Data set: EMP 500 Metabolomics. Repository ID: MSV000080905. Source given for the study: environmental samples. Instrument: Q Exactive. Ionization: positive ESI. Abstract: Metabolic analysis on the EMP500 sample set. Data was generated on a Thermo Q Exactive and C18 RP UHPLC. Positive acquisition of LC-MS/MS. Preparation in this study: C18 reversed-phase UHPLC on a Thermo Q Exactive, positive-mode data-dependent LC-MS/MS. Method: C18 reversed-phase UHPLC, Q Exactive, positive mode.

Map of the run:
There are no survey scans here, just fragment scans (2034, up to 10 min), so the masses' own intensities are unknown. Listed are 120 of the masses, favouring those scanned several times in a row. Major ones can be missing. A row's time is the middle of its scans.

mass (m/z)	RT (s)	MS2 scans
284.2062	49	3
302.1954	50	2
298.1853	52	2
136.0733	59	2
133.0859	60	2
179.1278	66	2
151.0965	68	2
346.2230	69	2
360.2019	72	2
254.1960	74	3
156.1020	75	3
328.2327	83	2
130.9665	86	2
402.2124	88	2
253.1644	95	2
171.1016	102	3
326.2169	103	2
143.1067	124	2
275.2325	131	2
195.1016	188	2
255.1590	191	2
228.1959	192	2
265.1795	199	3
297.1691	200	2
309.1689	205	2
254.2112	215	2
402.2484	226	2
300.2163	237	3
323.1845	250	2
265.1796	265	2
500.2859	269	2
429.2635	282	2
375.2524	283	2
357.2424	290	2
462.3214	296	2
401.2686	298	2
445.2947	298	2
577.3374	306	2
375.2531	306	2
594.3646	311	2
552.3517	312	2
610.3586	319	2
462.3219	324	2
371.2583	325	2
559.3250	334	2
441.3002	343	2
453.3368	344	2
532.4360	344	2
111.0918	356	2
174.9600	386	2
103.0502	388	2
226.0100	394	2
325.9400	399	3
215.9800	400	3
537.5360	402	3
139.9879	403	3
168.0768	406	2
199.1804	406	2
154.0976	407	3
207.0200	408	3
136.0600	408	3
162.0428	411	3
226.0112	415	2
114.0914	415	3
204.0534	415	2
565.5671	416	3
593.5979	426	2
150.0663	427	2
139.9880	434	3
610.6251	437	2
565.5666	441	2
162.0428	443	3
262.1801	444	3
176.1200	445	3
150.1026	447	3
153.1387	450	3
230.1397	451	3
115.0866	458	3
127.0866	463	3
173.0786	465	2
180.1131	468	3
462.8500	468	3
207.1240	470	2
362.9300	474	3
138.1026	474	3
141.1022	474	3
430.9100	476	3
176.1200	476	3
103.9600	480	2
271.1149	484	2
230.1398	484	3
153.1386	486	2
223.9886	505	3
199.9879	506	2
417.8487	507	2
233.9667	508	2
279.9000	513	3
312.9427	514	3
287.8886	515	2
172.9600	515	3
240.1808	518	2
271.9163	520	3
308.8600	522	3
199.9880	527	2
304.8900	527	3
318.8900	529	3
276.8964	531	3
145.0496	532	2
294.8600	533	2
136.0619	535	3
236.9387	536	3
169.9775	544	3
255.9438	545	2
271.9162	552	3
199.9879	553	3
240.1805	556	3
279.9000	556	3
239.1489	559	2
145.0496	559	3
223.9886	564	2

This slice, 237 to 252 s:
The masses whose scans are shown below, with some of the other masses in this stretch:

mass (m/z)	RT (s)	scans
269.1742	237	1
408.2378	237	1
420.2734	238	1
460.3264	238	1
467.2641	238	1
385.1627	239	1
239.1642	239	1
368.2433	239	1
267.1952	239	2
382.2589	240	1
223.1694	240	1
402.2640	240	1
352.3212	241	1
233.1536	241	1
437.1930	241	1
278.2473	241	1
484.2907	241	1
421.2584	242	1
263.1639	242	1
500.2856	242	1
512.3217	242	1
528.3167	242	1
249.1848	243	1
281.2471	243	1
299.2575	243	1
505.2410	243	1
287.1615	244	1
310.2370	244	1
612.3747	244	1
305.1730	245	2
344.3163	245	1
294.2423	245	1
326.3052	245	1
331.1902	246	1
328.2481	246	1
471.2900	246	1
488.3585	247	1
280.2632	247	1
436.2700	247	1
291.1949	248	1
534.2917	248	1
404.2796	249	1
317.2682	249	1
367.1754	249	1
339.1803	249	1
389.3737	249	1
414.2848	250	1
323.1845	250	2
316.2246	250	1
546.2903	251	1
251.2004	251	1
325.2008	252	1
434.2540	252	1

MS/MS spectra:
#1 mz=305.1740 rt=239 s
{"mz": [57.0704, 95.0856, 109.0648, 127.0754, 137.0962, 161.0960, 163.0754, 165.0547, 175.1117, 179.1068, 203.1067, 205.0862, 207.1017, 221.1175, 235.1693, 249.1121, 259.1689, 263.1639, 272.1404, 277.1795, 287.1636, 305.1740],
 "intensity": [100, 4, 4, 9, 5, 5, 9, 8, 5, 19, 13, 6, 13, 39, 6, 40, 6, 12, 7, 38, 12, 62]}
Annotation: Tentative composition C18H25O4+. (p = 0.82).
Assigned peaks:
305.1740 precursor
287.1636 C18H23O3+ (loss of H2O)
277.1795 C17H25O3+ (loss of CO)
263.1639 C16H23O3+ (loss of C2H2O)
259.1689 C17H23O2+ (loss of CH2O2)
249.1121 C14H17O4+ (loss of C4H8)
235.1693 C15H23O2+ (loss of C3H2O2)
221.1175 C13H17O3+ (loss of C5H8O)
207.1017 C12H15O3+ (loss of C6H10O)
205.0862 C12H13O3+ (loss of C6H12O)
203.1067 C13H15O2+ (loss of C5H10O2)
179.1068 C11H15O2+ (loss of C7H10O2)
175.1117 C12H15O+ (loss of C6H10O3)
165.0547 C9H9O3+ (loss of C9H16O)
163.0754 C10H11O2+ (loss of C8H14O2)
161.0960 C11H13O+ (loss of C7H12O3)
137.0962 C9H13O+ (loss of C9H12O3)
127.0754 C7H11O2+ (loss of C11H14O2)
109.0648 C7H9O+ (loss of C11H16O3)
95.0856 C7H11+
57.0704 C4H9+

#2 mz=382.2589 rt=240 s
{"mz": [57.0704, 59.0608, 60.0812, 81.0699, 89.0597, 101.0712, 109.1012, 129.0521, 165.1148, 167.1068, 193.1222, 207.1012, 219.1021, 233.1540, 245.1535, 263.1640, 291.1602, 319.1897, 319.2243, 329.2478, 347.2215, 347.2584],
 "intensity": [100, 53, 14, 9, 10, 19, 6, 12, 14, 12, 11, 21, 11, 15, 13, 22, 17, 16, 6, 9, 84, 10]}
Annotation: Ion formula C21H36NO5+; adduct and structure open. (p = 0.94).
Assigned peaks:
347.2215 C21H31O4+ (loss of H2O + NH3)
319.1897 C19H27O4+
263.1640 C16H23O3+ (loss of C5H13NO2)
233.1540 C15H21O2+ (loss of C6H15NO3)
207.1012 C12H15O3+ (loss of C9H21NO2)
193.1222 C12H17O2+ (loss of C9H19NO3)
167.1068 C10H15O2+
165.1148 C10H15NO+•
109.1012 C8H13+
81.0699 C6H9+
57.0704 C4H9+

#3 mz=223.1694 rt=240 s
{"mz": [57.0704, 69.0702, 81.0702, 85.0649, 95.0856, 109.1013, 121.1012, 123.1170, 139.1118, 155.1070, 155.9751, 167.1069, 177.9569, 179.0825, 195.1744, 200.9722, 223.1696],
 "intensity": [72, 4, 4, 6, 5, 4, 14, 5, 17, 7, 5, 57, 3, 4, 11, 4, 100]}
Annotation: Ion formula C14H23O2+; adduct and structure open. (p = 0.99).
Assigned peaks:
223.1696 precursor
195.1744 C13H23O+ (loss of CO)
167.1069 C10H15O2+ (loss of C4H8)
155.1070 C9H15O2+ (loss of C5H8)
139.1118 C9H15O+ (loss of C5H8O)
123.1170 C9H15+ (loss of C5H8O2)
121.1012 C9H13+ (loss of C5H10O2)
109.1013 C8H13+ (loss of C6H10O2)
95.0856 C7H11+ (loss of C7H12O2)
85.0649 C5H9O+ (loss of C9H14O)
81.0702 C6H9+ (loss of C8H14O2)
69.0702 C5H9+ (loss of C9H14O2)
57.0704 C4H9+ (loss of C10H14O2)

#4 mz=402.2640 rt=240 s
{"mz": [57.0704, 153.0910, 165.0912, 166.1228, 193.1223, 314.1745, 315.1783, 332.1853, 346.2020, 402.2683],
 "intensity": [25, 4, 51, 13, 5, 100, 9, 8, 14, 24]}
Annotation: Ion C24H36NO4+, likely [M+H]+ of C24H35NO4; structure open. (p = 0.91).
Assigned peaks:
402.2683 precursor
346.2020 C20H28NO4+ (loss of C4H8)
332.1853 C19H26NO4+ (loss of C5H10)
314.1745 C19H24NO3+ (loss of C5H12O)
193.1223 C12H17O2+
166.1228 C10H16NO+
165.0912 C10H13O2+
153.0910 C9H13O2+
57.0704 C4H9+

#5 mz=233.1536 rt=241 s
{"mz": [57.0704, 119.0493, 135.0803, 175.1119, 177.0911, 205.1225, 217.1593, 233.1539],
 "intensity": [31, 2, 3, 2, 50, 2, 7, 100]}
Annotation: Ion formula C15H21O2+; adduct and structure open. (p = 1.00).
Assigned peaks:
233.1539 precursor
205.1225 C13H17O2+ (loss of C2H4)
177.0911 C11H13O2+ (loss of C4H8)
175.1119 C12H15O+ (loss of C3H6O)
135.0803 C9H11O+ (loss of C6H10O)
119.0493 C8H7O+ (loss of C7H14O)
57.0704 C4H9+ (loss of C11H12O2)

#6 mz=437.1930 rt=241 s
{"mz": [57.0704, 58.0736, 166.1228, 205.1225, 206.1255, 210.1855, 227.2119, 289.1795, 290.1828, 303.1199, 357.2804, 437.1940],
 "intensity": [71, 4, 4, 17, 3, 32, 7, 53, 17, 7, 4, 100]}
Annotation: Tentative composition C24H30NaO6+. (p = 0.54).
Assigned peaks:
437.1940 precursor
303.1199 C15H20NaO5+ (loss of C9H10O)
205.1225 C13H17O2+
57.0704 C4H9+

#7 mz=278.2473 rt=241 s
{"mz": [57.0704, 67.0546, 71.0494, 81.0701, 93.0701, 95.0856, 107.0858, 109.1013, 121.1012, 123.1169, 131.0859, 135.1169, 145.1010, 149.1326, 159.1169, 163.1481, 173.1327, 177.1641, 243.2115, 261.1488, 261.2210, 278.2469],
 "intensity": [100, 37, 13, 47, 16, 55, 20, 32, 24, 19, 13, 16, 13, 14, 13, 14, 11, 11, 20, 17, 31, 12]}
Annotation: Ion formula C18H32NO+; adduct and structure open. (p = 0.90).
Assigned peaks:
278.2469 precursor
261.2210 C18H29O+ (loss of NH3)
243.2115 C18H27+ (loss of H2O + NH3)
177.1641 C13H21+ (loss of C5H11NO)
163.1481 C12H19+ (loss of C6H13NO)
149.1326 C11H17+ (loss of C7H15NO)
145.1010 C11H13+
135.1169 C10H15+ (loss of C8H17NO)
131.0859 C10H11+
123.1169 C9H15+ (loss of C9H17NO)
121.1012 C9H13+ (loss of C9H19NO)
109.1013 C8H13+ (loss of C10H19NO)
107.0858 C8H11+ (loss of C10H21NO)
95.0856 C7H11+ (loss of C11H21NO)
93.0701 C7H9+ (loss of C11H23NO)
81.0701 C6H9+ (loss of C12H23NO)
71.0494 C4H7O+
67.0546 C5H7+
57.0704 C4H9+

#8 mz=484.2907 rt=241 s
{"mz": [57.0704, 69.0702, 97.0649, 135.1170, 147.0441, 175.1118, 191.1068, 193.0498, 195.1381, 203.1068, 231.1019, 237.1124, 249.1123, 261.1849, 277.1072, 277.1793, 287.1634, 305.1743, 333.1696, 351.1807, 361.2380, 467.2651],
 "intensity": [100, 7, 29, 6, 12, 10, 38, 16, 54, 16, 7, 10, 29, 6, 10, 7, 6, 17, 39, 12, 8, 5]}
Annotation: Ion C25H42NO8+, likely [M+NH4]+ of C25H38O8; structure open. (p = 0.98).
Assigned peaks:
467.2651 C25H39O8+ (loss of NH3)
361.2380 C22H33O4+ (loss of C3H9NO4)
351.1807 C19H27O6+ (loss of C6H15NO2)
305.1743 C18H25O4+ (loss of C7H17NO4)
277.1793 C17H25O3+
261.1849 C17H25O2+
249.1123 C14H17O4+
237.1124 C13H17O4+
231.1019 C14H15O3+
203.1068 C13H15O2+
195.1381 C12H19O2+
193.0498 C10H9O4+
191.1068 C12H15O2+
175.1118 C12H15O+
147.0441 C9H7O2+
135.1170 C10H15+
97.0649 C6H9O+
69.0702 C5H9+
57.0704 C4H9+

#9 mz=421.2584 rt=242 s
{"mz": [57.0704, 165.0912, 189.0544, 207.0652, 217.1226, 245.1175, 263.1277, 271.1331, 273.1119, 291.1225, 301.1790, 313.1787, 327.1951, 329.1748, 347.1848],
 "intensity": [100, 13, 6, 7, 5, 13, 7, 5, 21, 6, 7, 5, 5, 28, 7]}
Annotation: Tentative composition C24H37O6+. (p = 0.84).
Assigned peaks:
347.1848 C20H27O5+ (loss of C4H10O)
327.1951 C21H27O3+
301.1790 C19H25O3+ (loss of C5H12O3)
291.1225 C16H19O5+ (loss of C8H18O)
263.1277 C15H19O4+ (loss of C9H18O2)
245.1175 C15H17O3+ (loss of C9H20O3)
217.1226 C14H17O2+
207.0652 C11H11O4+
189.0544 C11H9O3+
165.0912 C10H13O2+
57.0704 C4H9+

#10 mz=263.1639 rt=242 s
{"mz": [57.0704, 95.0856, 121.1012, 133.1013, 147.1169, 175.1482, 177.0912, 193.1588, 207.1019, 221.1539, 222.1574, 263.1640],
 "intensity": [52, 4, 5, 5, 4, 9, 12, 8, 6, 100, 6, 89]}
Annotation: Ion formula C16H23O3+; adduct and structure open. (p = 0.99).
Assigned peaks:
263.1640 precursor
221.1539 C14H21O2+ (loss of C2H2O)
207.1019 C12H15O3+ (loss of C4H8)
193.1588 C13H21O+ (loss of C3H2O2)
177.0912 C11H13O2+ (loss of C5H10O)
175.1482 C13H19+ (loss of C3H4O3)
147.1169 C11H15+ (loss of C5H8O3)
133.1013 C10H13+ (loss of C6H10O3)
121.1012 C9H13+ (loss of C7H10O3)
95.0856 C7H11+ (loss of C9H12O3)
57.0704 C4H9+

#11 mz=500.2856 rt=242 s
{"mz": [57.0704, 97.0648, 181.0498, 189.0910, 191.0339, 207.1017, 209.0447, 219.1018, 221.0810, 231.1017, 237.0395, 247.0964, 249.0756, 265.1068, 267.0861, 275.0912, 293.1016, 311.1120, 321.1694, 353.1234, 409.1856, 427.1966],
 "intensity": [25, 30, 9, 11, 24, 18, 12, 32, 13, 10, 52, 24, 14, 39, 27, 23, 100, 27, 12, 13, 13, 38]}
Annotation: Fragments with one fitting formula: 57.0704 C4H9+. Formula: undetermined. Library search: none.

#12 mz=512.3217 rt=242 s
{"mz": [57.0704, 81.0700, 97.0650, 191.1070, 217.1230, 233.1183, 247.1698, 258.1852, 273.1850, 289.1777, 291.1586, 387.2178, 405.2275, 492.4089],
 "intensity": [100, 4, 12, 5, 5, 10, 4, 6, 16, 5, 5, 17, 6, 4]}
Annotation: Ion C27H46NO8+, likely [M+NH4]+ of C27H42O8; structure open. This scan alone may not settle the call. (p = 0.72).
Assigned peaks:
291.1586 C17H23O4+
273.1850 C18H25O2+
258.1852 C17H24NO+
247.1698 C16H23O2+
233.1183 C14H17O3+
217.1230 C14H17O2+
191.1070 C12H15O2+
97.0650 C6H9O+
81.0700 C6H9+
57.0704 C4H9+

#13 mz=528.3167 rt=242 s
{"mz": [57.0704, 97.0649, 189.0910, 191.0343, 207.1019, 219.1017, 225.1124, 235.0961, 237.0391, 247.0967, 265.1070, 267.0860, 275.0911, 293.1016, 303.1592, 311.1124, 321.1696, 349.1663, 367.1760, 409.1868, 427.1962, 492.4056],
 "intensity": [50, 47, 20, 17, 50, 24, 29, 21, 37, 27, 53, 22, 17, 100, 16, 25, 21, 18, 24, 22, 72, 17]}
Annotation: Ion C27H46NO9+, likely [M+NH4]+ of C27H42O9; structure open. (p = 0.82).
Assigned peaks:
427.1962 C21H31O9+ (loss of C6H15N)
367.1760 C19H27O7+ (loss of C8H19NO2)
321.1696 C18H25O5+
311.1124 C15H19O7+
275.0911 C15H15O5+
267.0860 C13H15O6+
265.1070 C14H17O5+
247.0967 C14H15O4+
237.0391 C11H9O6+
235.0961 C13H15O4+
225.1124 C12H17O4+
219.1017 C13H15O3+
207.1019 C12H15O3+
191.0343 C10H7O4+
189.0910 C12H13O2+
97.0649 C6H9O+
57.0704 C4H9+

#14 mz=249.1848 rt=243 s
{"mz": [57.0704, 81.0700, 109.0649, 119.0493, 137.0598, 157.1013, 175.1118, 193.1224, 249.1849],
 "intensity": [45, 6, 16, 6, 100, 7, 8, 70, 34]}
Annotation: Ion formula C16H25O2+; adduct and structure open. (p = 1.00).
Assigned peaks:
249.1849 precursor
193.1224 C12H17O2+ (loss of C4H8)
175.1118 C12H15O+ (loss of C4H10O)
137.0598 C8H9O2+ (loss of C8H16)
119.0493 C8H7O+ (loss of C8H18O)
109.0649 C7H9O+ (loss of C9H16O)
81.0700 C6H9+ (loss of C10H16O2)
57.0704 C4H9+ (loss of C12H16O2)

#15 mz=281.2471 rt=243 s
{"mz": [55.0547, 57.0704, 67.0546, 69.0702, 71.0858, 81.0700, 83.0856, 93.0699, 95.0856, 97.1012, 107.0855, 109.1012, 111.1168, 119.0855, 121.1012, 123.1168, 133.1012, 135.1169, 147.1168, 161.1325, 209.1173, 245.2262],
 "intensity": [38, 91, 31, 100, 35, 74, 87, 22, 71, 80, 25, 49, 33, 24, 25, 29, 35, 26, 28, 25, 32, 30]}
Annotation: Ion formula C18H33O2+; adduct and structure open. (p = 1.00). Likely class: Fatty Acyls.
Assigned peaks:
245.2262 C18H29+ (loss of 2 H2O)
147.1168 C11H15+
135.1169 C10H15+ (loss of C8H18O2)
133.1012 C10H13+
123.1168 C9H15+ (loss of C9H18O2)
121.1012 C9H13+ (loss of C9H20O2)
119.0855 C9H11+
111.1168 C8H15+ (loss of C10H18O2)
109.1012 C8H13+ (loss of C10H20O2)
107.0855 C8H11+ (loss of C10H22O2)
97.1012 C7H13+ (loss of C11H20O2)
95.0856 C7H11+ (loss of C11H22O2)
93.0699 C7H9+ (loss of C11H24O2)
83.0856 C6H11+ (loss of C12H22O2)
81.0700 C6H9+
71.0858 C5H11+
69.0702 C5H9+
67.0546 C5H7+
57.0704 C4H9+
55.0547 C4H7+

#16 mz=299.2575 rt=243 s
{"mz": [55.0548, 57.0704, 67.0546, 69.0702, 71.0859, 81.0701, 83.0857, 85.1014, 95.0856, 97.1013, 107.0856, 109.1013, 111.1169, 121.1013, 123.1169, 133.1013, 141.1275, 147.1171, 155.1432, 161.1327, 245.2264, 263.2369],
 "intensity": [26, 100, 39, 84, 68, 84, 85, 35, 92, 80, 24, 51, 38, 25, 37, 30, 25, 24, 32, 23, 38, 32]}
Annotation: Ion formula C18H35O3+; adduct and structure open. (p = 1.00).
Assigned peaks:
263.2369 C18H31O+ (loss of 2 H2O)
245.2264 C18H29+ (loss of 3 H2O)
161.1327 C12H17+
155.1432 C10H19O+ (loss of C8H16O2)
147.1171 C11H15+
141.1275 C9H17O+ (loss of C9H18O2)
133.1013 C10H13+
123.1169 C9H15+ (loss of C9H20O3)
121.1013 C9H13+
111.1169 C8H15+ (loss of C10H20O3)
109.1013 C8H13+ (loss of C10H22O3)
107.0856 C8H11+
97.1013 C7H13+
95.0856 C7H11+
85.1014 C6H13+
83.0857 C6H11+
81.0701 C6H9+
71.0859 C5H11+
69.0702 C5H9+
67.0546 C5H7+
57.0704 C4H9+
55.0548 C4H7+

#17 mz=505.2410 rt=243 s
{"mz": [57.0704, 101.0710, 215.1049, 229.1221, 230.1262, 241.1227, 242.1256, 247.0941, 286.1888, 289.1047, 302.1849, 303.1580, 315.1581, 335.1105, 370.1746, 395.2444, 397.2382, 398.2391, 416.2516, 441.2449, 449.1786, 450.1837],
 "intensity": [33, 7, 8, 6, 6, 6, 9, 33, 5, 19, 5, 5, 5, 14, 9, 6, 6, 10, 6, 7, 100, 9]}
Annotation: Tentative composition C25H38NaO9+. (p = 0.50).
Assigned peaks:
449.1786 C21H30NaO9+ (loss of C4H8)
395.2444 C22H35O6+ (loss of C3H3NaO3)
335.1105 C15H20NaO7+ (loss of C10H18O2)
289.1047 C14H18NaO5+
247.0941 C12H16NaO4+
241.1227 C16H17O2+
229.1221 C15H17O2+
215.1049 C12H16NaO2+
57.0704 C4H9+

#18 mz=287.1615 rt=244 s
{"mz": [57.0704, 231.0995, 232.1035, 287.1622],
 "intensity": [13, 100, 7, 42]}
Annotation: Tentative composition C16H24NaO3+. (p = 0.66).
Assigned peaks:
287.1622 precursor
231.0995 C12H16NaO3+ (loss of C4H8)
57.0704 C4H9+

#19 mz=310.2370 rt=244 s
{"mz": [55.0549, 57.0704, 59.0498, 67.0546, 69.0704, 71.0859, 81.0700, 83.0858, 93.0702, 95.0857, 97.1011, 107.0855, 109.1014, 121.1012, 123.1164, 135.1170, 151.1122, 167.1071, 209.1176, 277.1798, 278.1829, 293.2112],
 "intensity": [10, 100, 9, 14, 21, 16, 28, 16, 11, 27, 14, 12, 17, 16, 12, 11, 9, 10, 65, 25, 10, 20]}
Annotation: Ion formula C18H32NO3+; adduct and structure open. (p = 0.99).
Assigned peaks:
293.2112 C18H29O3+ (loss of NH3)
209.1176 C12H17O3+ (loss of C6H15N)
167.1071 C10H15O2+ (loss of C8H17NO)
151.1122 C10H15O+ (loss of C8H17NO2)
135.1170 C10H15+ (loss of C8H17NO3)
123.1164 C9H15+ (loss of C9H17NO3)
121.1012 C9H13+ (loss of C9H19NO3)
109.1014 C8H13+
107.0855 C8H11+
97.1011 C7H13+
95.0857 C7H11+
93.0702 C7H9+
83.0858 C6H11+
81.0700 C6H9+
71.0859 C5H11+
69.0704 C5H9+
67.0546 C5H7+
59.0498 C3H7O+
57.0704 C4H9+
55.0549 C4H7+

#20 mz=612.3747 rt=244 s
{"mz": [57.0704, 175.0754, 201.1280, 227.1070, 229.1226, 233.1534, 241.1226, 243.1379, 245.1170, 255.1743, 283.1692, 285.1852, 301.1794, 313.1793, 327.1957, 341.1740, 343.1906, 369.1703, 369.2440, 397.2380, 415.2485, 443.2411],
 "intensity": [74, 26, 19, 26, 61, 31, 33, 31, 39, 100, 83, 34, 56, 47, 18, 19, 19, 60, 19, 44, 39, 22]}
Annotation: Fragments with one fitting formula: 57.0704 C4H9+. Formula: undetermined. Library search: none.

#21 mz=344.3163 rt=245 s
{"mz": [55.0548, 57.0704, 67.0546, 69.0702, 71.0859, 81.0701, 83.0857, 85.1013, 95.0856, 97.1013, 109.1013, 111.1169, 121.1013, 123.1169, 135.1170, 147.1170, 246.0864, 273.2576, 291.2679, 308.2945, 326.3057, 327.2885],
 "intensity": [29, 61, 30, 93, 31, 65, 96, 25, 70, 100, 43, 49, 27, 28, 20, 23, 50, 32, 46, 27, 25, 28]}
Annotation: Ion formula C20H42NO3+; adduct and structure open. (p = 1.00).
Assigned peaks:
327.2885 C20H39O3+ (loss of NH3)
326.3057 C20H40NO2+ (loss of H2O)
308.2945 C20H38NO+ (loss of 2 H2O)
291.2679 C20H35O+ (loss of 2 H2O + NH3)
273.2576 C20H33+
147.1170 C11H15+
135.1170 C10H15+
123.1169 C9H15+
121.1013 C9H13+
111.1169 C8H15+
109.1013 C8H13+
97.1013 C7H13+
95.0856 C7H11+
85.1013 C6H13+
83.0857 C6H11+
81.0701 C6H9+
71.0859 C5H11+
69.0702 C5H9+
67.0546 C5H7+
57.0704 C4H9+
55.0548 C4H7+

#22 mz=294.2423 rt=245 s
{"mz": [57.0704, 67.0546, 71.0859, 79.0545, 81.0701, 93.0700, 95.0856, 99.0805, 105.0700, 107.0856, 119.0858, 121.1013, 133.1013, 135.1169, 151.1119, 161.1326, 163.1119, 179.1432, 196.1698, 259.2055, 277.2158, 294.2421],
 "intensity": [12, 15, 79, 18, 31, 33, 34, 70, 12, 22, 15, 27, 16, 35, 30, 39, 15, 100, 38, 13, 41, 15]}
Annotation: Ion formula C18H32NO2+; adduct and structure open. (p = 0.99).
Assigned peaks:
294.2421 precursor
277.2158 C18H29O2+ (loss of NH3)
259.2055 C18H27O+ (loss of H2O + NH3)
196.1698 C12H22NO+ (loss of C6H10O)
179.1432 C12H19O+ (loss of C6H13NO)
163.1119 C11H15O+ (loss of C7H17NO)
161.1326 C12H17+ (loss of C6H15NO2)
151.1119 C10H15O+ (loss of C8H17NO)
135.1169 C10H15+ (loss of C8H17NO2)
133.1013 C10H13+ (loss of C8H19NO2)
121.1013 C9H13+ (loss of C9H19NO2)
119.0858 C9H11+ (loss of C9H21NO2)
107.0856 C8H11+ (loss of C10H21NO2)
105.0700 C8H9+ (loss of C10H23NO2)
99.0805 C6H11O+ (loss of C12H21NO)
95.0856 C7H11+ (loss of C11H21NO2)
93.0700 C7H9+
81.0701 C6H9+
79.0545 C6H7+
71.0859 C5H11+
67.0546 C5H7+
57.0704 C4H9+

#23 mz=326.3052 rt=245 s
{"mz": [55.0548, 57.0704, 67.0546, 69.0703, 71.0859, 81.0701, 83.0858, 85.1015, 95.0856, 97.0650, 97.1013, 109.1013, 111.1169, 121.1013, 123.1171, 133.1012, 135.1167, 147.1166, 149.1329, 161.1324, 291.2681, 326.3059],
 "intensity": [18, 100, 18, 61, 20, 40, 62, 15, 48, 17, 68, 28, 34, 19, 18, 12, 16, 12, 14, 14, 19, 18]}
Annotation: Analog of FA 18:1 amide; mass difference +44.0262, +C2H4O. Likely C20H39NO2, observed as [M+H]+. The scaffold is a hypothesis.
Assigned peaks:
326.3059 precursor
291.2681 C20H35O+ (loss of H2O + NH3)
149.1329 C11H17+
135.1167 C10H15+
123.1171 C9H15+
121.1013 C9H13+
111.1169 C8H15+
109.1013 C8H13+
97.1013 C7H13+
97.0650 C6H9O+
95.0856 C7H11+
85.1015 C6H13+
83.0858 C6H11+
81.0701 C6H9+
71.0859 C5H11+
69.0703 C5H9+
67.0546 C5H7+
57.0704 C4H9+
55.0548 C4H7+

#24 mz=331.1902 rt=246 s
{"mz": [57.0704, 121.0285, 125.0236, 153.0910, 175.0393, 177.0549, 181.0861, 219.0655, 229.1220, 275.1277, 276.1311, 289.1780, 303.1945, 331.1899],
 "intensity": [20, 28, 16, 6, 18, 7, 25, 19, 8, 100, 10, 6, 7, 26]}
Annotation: Ion C20H27O4+, likely [M+H]+ of C20H26O4; structure open. (p = 0.98).
Assigned peaks:
331.1899 precursor
303.1945 C19H27O3+ (loss of CO)
275.1277 C16H19O4+ (loss of C4H8)
229.1220 C15H17O2+ (loss of C5H10O2)
219.0655 C12H11O4+ (loss of C8H16)
181.0861 C10H13O3+ (loss of C10H14O)
177.0549 C10H9O3+ (loss of C10H18O)
175.0393 C10H7O3+ (loss of C10H20O)
153.0910 C9H13O2+ (loss of C11H14O2)
125.0236 C6H5O3+
121.0285 C7H5O2+
57.0704 C4H9+

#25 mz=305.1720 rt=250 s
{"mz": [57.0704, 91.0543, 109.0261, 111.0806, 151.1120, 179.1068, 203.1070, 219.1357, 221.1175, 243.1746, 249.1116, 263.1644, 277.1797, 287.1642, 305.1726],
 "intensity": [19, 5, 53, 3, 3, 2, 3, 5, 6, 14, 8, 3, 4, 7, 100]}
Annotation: Tentative composition C16H26NaO4+. (p = 0.67).
Assigned peaks:
305.1726 precursor
263.1644 C16H23O3+
221.1175 C13H17O3+
219.1357 C12H20NaO2+ (loss of C4H6O2)
203.1070 C13H15O2+
179.1068 C11H15O2+ (loss of C5H11NaO2)
151.1120 C10H15O+ (loss of C6H11NaO3)
111.0806 C7H11O+ (loss of C9H15NaO3)
109.0261 C4H6NaO2+ (loss of C12H20O2)
91.0543 C7H7+
57.0704 C4H9+

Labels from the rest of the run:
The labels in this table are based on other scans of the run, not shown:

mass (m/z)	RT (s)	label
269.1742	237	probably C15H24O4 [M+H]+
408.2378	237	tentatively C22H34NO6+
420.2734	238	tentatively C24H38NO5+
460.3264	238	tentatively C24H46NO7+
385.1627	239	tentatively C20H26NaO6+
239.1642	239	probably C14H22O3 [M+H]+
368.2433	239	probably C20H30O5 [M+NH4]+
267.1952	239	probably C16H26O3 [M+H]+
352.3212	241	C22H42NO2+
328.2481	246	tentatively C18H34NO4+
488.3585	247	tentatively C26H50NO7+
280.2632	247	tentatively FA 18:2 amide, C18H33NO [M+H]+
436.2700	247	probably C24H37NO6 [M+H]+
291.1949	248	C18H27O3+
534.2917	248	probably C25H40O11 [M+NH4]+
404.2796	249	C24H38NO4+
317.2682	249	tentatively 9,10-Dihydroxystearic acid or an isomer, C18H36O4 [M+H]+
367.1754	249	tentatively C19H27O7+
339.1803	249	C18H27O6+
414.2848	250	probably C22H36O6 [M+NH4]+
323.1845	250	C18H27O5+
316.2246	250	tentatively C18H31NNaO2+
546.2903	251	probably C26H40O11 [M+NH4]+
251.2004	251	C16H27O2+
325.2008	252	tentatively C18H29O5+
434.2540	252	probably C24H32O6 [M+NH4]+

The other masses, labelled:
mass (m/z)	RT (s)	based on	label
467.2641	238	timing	probably [M+H]+ of the molecule that gives 484.2907 (C25H38O8)
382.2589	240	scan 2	C21H36NO5+
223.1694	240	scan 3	C14H23O2+
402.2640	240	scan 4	probably C24H35NO4 [M+H]+
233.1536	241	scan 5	C15H21O2+
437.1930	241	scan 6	tentatively C24H30NaO6+
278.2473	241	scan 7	C18H32NO+
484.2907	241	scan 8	probably C25H38O8 [M+NH4]+
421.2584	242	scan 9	tentatively C24H37O6+
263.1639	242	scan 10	C16H23O3+
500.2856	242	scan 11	no label
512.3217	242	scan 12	probably C27H42O8 [M+NH4]+
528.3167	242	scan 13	probably C27H42O9 [M+NH4]+
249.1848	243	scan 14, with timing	probably [M+H-H2O]+ of the molecule that gives 267.1952 (C16H26O3)
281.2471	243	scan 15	C18H33O2+
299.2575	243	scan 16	C18H35O3+
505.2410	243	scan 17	tentatively C25H38NaO9+
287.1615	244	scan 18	tentatively C16H24NaO3+
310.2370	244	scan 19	C18H32NO3+
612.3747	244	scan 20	no label
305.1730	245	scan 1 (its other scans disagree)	tentatively C18H25O4+
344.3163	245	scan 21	C20H42NO3+
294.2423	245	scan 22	C18H32NO2+
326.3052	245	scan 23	probably C20H39NO2 [M+H]+
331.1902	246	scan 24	probably C20H26O4 [M+H]+
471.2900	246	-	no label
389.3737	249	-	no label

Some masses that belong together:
- At 239 s, 2 masses probably come from one molecule, C16H26O3: 267.1952 [M+H]+ and 249.1848 [M+H-H2O]+.
- At 241 s, 2 masses probably come from one molecule, C25H38O8: 484.2907 [M+NH4]+ and 467.2641 [M+H]+.